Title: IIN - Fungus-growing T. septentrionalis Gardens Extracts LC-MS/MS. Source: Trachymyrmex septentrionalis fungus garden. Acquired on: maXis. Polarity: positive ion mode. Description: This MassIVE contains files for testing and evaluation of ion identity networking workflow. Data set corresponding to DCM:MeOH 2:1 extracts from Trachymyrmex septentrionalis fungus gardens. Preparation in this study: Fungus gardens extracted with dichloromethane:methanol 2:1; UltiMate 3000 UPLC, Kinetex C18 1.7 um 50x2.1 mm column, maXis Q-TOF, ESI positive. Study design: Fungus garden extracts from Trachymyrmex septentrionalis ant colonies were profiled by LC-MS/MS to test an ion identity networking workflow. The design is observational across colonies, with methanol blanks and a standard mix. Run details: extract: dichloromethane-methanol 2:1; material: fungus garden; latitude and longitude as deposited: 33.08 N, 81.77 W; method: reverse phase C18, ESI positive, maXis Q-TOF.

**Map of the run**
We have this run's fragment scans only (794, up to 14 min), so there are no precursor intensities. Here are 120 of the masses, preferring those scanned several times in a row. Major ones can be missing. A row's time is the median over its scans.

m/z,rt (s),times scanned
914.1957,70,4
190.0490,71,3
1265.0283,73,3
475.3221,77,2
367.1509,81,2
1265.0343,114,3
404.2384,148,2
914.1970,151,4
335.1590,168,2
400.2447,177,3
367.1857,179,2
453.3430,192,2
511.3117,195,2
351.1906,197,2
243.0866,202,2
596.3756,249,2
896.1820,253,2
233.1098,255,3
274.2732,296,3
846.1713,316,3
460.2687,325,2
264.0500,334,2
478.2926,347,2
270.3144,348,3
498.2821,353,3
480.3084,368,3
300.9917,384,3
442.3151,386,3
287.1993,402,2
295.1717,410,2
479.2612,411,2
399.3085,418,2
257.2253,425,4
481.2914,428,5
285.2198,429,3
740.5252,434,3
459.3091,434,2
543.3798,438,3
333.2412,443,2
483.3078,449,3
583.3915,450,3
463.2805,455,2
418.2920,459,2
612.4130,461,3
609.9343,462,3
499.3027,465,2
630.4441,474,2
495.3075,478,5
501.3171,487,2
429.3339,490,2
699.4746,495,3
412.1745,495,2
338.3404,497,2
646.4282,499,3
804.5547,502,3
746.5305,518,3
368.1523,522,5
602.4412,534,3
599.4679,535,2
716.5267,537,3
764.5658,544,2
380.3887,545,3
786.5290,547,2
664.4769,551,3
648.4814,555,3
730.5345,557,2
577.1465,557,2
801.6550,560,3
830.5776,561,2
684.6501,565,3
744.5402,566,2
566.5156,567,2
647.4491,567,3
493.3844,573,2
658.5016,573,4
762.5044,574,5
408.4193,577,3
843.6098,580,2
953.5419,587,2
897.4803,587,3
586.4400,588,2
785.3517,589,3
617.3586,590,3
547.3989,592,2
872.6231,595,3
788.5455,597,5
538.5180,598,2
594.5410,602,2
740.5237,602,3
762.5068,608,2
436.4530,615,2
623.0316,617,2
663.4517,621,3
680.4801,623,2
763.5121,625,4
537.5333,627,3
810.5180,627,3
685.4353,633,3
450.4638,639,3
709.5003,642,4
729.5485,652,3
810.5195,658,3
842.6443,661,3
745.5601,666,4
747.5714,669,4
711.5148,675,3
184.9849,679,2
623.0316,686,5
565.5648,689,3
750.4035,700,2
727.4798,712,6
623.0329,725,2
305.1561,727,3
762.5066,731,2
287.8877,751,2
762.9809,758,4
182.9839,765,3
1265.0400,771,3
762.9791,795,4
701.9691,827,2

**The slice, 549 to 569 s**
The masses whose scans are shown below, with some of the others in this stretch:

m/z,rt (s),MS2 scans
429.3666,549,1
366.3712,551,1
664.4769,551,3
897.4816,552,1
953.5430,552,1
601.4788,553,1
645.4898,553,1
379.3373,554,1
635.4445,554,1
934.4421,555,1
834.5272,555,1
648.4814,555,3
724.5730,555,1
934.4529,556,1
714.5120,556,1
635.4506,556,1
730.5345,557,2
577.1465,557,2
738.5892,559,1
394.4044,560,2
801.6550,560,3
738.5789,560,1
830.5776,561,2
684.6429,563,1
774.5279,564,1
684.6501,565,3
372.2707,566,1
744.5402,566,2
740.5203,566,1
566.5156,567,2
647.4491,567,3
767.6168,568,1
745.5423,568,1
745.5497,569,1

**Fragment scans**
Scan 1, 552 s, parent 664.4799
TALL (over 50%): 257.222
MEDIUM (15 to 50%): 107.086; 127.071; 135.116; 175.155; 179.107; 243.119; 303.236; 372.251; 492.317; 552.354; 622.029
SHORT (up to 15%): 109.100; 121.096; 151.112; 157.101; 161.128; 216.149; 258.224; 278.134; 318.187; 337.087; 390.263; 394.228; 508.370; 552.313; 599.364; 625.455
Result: Low-mass fragments fit 157.101 C12H13+, 151.112 C10H15O+, 121.096 C4H13N2O2+, 107.086 C8H11+.

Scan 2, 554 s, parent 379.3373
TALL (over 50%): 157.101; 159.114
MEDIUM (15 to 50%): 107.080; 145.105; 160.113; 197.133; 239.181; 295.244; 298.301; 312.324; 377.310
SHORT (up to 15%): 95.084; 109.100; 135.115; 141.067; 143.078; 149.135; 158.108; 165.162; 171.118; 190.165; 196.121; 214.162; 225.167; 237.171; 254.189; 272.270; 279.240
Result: Tentative composition C28H43+. This scan alone may not settle the call. Some main peaks are unassigned, so the spectrum may be mixed.

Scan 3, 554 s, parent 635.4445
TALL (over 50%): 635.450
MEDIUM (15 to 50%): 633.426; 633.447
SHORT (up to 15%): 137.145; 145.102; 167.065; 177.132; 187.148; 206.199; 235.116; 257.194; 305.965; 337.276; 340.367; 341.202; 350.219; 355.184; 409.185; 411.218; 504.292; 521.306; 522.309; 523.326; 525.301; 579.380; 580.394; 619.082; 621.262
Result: Losses from the precursor: C4H8 to 579.380. Low-mass fragments fit 145.102 C11H13+.

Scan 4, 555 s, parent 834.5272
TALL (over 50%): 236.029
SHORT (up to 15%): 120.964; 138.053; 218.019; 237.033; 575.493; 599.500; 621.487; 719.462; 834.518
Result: Likely formula C44H78NO10P ([M+Na]+, ion C44H78NNaO10P+). (p = 0.73).
Annotated peaks:
  m/z 834.518 C44H78NNaO10P+ (precursor)
  m/z 236.029 C5H12NNaO6P+
  m/z 218.019 C5H10NNaO5P+
  m/z 138.053 C5H9NNaO2+

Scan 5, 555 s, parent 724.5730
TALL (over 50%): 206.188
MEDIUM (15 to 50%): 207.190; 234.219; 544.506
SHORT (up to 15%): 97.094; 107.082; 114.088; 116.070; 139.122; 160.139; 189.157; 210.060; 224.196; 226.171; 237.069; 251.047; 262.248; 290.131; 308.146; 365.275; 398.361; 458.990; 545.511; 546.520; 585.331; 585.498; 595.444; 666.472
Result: Tentative composition C42H78NO8+. (p = 0.75).
Annotated peaks:
  m/z 546.520 C36H68NO2+
  m/z 544.506 C36H66NO2+
  m/z 398.361 C24H48NO3+
  m/z 210.060 C6H12NO7+
  m/z 206.188 C14H24N+
  m/z 116.070 C5H10NO2+

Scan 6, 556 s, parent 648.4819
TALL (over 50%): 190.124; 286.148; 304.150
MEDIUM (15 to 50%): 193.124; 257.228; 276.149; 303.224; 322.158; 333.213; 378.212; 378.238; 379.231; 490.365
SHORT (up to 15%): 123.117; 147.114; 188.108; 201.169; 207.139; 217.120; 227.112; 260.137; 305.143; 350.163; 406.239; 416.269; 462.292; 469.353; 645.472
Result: Low-mass fragments fit 123.117 C9H15+.

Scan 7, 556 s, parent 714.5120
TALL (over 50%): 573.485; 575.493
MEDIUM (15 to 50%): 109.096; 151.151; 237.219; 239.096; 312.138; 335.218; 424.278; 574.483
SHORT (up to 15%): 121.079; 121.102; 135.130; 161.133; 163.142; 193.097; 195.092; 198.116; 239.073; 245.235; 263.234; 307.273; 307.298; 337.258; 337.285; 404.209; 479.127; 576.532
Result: Likely formula C39H72NO8P ([M+H]+, ion C39H73NO8P+). This scan alone may not settle the call. (p = 0.90).
Annotated peaks:
  m/z 576.532 C37H70NO3+
  m/z 574.483 C36H64NO4+
  m/z 573.485 C37H65O4+
  m/z 337.285 C18H42O3P+
  m/z 307.298 C21H39O+
  m/z 237.219 C16H29O+
  m/z 161.133 C12H17+
  m/z 121.102 C9H13+

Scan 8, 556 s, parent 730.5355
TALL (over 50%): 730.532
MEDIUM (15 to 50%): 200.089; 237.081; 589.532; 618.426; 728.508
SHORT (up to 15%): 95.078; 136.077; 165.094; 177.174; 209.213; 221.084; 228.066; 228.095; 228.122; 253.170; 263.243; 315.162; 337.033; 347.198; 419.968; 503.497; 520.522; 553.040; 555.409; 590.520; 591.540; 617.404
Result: Tentative composition C40H77NO8P+.
Annotated peaks:
  m/z 730.532 C40H77NO8P+ (precursor)
  m/z 589.532 C35H74O4P+
  m/z 228.122 C11H18NO4+
  m/z 228.066 C13H10NO3+

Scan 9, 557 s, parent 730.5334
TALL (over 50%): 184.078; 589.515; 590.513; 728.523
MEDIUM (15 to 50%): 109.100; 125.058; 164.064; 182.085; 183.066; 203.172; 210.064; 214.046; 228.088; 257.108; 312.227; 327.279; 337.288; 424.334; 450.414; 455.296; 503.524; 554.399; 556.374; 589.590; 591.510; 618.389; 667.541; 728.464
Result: Tentative composition C40H77NO8P+. (p = 0.58).
Annotated peaks:
  m/z 591.510 C34H72O5P+
  m/z 590.513 C37H68NO4+
  m/z 589.515 C38H69O4+
  m/z 556.374 C30H55NO6P+
  m/z 554.399 C31H57NO5P+
  m/z 312.227 C14H35NO4P+
  m/z 228.088 C10H14NO5+
  m/z 214.046 C5H13NO6P+
  m/z 183.066 C9H11O4+
  m/z 125.058 C7H9O2+
  m/z 109.100 C8H13+

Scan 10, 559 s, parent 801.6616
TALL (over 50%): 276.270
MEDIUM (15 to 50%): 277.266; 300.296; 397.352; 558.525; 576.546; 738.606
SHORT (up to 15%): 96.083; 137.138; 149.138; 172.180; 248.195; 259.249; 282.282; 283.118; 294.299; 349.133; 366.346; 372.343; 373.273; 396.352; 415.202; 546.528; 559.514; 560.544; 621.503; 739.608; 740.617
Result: Tentative composition C45H89N2O9+. This scan alone may not settle the call. (p = 0.72).
Annotated peaks:
  m/z 621.503 C33H69N2O8+
  m/z 560.544 C37H70NO2+
  m/z 546.528 C36H68NO2+
  m/z 373.273 C24H37O3+
  m/z 283.118 C14H19O6+
  m/z 276.270 C19H34N+

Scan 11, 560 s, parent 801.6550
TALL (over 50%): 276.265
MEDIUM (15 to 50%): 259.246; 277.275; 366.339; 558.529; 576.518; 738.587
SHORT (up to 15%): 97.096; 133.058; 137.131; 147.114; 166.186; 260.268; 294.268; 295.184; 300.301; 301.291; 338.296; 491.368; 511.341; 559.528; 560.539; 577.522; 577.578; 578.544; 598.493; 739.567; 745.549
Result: Tentative composition C45H89N2O9+. (p = 0.62).
Annotated peaks:
  m/z 738.587 C43H80NO8+
  m/z 576.518 C33H70NO6+
  m/z 560.539 C37H70NO2+
  m/z 559.528 C34H71O5+
  m/z 491.368 C25H51N2O7+
  m/z 366.339 C23H44NO2+
  m/z 301.291 C22H37+
  m/z 295.184 C12H27N2O6+
  m/z 137.131 C10H17+

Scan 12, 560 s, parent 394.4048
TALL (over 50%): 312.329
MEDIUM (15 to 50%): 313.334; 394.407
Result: Ion formula C26H52NO+; adduct and structure open. This scan alone may not settle the call.

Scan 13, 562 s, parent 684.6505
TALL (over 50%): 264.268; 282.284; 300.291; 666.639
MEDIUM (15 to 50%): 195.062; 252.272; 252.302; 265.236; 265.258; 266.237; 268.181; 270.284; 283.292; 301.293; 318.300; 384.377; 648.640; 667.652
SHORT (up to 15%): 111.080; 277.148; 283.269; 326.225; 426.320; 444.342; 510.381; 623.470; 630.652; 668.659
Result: Ion formula C42H86NO5+; adduct and structure open. Some main peaks are unassigned, so the spectrum may be mixed.

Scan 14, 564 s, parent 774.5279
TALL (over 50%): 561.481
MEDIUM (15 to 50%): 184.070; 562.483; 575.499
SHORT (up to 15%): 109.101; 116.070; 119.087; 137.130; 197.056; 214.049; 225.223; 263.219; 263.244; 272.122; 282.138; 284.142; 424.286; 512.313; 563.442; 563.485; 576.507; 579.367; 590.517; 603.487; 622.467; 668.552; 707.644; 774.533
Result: Probably PS 35:2, C41H76NO10P, as [M+H]+. (p = 0.75).
Annotated peaks:
  m/z 774.533 C41H77NO10P+ (precursor)
  m/z 622.467 C36H64NO7+
  m/z 590.517 C37H68NO4+
  m/z 579.367 C29H56O9P+
  m/z 576.507 C33H71NO4P+
  m/z 512.313 C27H47NO6P+
  m/z 424.286 C27H38NO3+
  m/z 214.049 C12H8NO3+
  m/z 197.056 C6H14O5P+
  m/z 116.070 C5H10NO2+
  m/z 109.101 C8H13+

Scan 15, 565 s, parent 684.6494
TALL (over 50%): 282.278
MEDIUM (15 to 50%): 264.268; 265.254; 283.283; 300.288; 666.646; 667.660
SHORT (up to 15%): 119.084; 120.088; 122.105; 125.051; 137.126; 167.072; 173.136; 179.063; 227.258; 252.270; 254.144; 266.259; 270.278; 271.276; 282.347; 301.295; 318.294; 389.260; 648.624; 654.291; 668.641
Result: Likely formula C42H85NO5 ([M+H]+, ion C42H86NO5+). This scan alone may not settle the call. (p = 0.92).
Annotated peaks:
  m/z 648.624 C42H82NO3+ loss of 2 H2O
  m/z 300.288 C18H38NO2+
  m/z 282.278 C18H36NO+
  m/z 270.278 C17H36NO+
  m/z 265.254 C18H33O+
  m/z 264.268 C18H34N+
  m/z 252.270 C17H34N+
  m/z 119.084 C9H11+

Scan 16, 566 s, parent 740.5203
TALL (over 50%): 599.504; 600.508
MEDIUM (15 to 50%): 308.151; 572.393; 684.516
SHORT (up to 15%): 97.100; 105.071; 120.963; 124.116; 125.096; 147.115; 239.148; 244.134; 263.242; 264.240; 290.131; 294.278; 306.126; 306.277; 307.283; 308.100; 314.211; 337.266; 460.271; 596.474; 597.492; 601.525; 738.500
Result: [M+H]+ of PE 36:4, C41H74NO8P (rule-based lipid annotation). Only the total of carbons and double bonds is known.
Annotated peaks:
  m/z 600.508 C35H71NO4P+
  m/z 599.504 C39H67O4+
  m/z 597.492 C39H65O4+
  m/z 308.151 C16H22NO5+
  m/z 306.277 C20H36NO+
  m/z 294.278 C19H36NO+
  m/z 244.134 C15H18NO2+
  m/z 147.115 C11H15+
  m/z 125.096 C8H13O+
  m/z 105.071 C8H9+
  m/z 97.100 C7H13+

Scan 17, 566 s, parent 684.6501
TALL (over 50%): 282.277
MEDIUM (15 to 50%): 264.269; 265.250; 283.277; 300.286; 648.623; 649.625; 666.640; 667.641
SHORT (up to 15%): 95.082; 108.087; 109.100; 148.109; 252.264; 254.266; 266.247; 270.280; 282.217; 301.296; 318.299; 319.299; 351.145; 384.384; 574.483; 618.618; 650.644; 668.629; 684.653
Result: Tentatively the lipid Cer 42:0;O4 (C42H85NO5, [M+H]+). (p = 0.51).
Annotated peaks:
  m/z 684.653 C42H86NO5+ (precursor)
  m/z 666.640 C42H84NO4+ loss of H2O
  m/z 648.623 C42H82NO3+ loss of 2 H2O
  m/z 618.618 C41H80NO2+
  m/z 384.384 C24H50NO2+
  m/z 319.299 C22H39O+
  m/z 318.299 C18H40NO3+
  m/z 282.277 C18H36NO+
  m/z 270.280 C17H36NO+
  m/z 266.247 C17H32NO+
  m/z 264.269 C18H34N+
  m/z 109.100 C8H13+

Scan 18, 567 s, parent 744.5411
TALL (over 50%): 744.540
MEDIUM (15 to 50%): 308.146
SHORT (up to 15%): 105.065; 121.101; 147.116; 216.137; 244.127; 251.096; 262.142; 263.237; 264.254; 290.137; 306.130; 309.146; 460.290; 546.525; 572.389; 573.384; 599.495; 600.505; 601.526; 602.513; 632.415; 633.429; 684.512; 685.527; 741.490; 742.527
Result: Low-mass fragments fit 121.101 C9H13+, 105.065 C3H9N2O2+.

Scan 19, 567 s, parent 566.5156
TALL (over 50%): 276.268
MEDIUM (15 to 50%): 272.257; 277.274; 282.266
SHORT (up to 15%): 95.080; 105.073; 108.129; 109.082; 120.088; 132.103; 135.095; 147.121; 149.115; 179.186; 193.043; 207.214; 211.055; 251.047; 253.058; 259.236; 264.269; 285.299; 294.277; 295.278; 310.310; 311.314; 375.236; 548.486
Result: Tentatively the lipid Cer 35:2;O3 (C35H67NO4, [M+H]+). (p = 0.58).
Annotated peaks:
  m/z 310.310 C20H40NO+
  m/z 294.277 C19H36NO+
  m/z 276.268 C19H34N+
  m/z 272.257 C16H34NO2+
  m/z 264.269 C18H34N+

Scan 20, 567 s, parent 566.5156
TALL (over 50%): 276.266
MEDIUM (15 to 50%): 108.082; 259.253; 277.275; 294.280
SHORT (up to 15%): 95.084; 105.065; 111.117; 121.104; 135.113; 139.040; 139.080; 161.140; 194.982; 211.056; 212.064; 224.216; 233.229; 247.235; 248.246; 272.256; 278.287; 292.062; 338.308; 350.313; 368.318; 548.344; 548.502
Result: Tentative composition C35H68NO4+. (p = 0.70).
Annotated peaks:
  m/z 548.502 C35H66NO3+ loss of H2O
  m/z 368.318 C22H42NO3+
  m/z 294.280 C19H36NO+
  m/z 276.266 C19H34N+
  m/z 272.256 C16H34NO2+
  m/z 139.040 C7H7O3+
  m/z 111.117 C8H15+
  m/z 108.082 C7H10N+
  m/z 95.084 C7H11+

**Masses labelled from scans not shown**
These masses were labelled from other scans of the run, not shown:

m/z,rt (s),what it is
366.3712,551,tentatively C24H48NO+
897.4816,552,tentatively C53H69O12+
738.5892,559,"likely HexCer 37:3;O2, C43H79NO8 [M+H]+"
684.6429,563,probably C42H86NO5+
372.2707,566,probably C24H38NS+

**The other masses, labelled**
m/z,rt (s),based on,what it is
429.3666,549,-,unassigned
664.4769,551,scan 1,unassigned
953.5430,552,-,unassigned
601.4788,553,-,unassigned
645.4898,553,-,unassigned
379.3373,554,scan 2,tentatively C28H43+ (the spectrum may be mixed)
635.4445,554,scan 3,unassigned
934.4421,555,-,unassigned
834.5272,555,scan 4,probably C44H78NO10P [M+Na]+
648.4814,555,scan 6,unassigned
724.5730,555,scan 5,tentatively C42H78NO8+
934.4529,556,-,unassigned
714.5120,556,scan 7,probably C39H72NO8P [M+H]+
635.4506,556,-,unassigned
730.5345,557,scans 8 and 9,tentatively C40H77NO8P+
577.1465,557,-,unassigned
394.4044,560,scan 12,probably C26H52NO+
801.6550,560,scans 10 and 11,tentatively C45H89N2O9+
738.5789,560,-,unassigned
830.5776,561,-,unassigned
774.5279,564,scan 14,"likely PS 35:2, C41H76NO10P [M+H]+"
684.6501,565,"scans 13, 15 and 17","tentatively Cer 42:0;O4, C42H85NO5 [M+H]+"
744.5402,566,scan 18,unassigned
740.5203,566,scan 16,"PE 36:4, C41H74NO8P [M+H]+"
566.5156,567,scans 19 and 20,"tentatively Cer 35:2;O3, C35H67NO4 [M+H]+"
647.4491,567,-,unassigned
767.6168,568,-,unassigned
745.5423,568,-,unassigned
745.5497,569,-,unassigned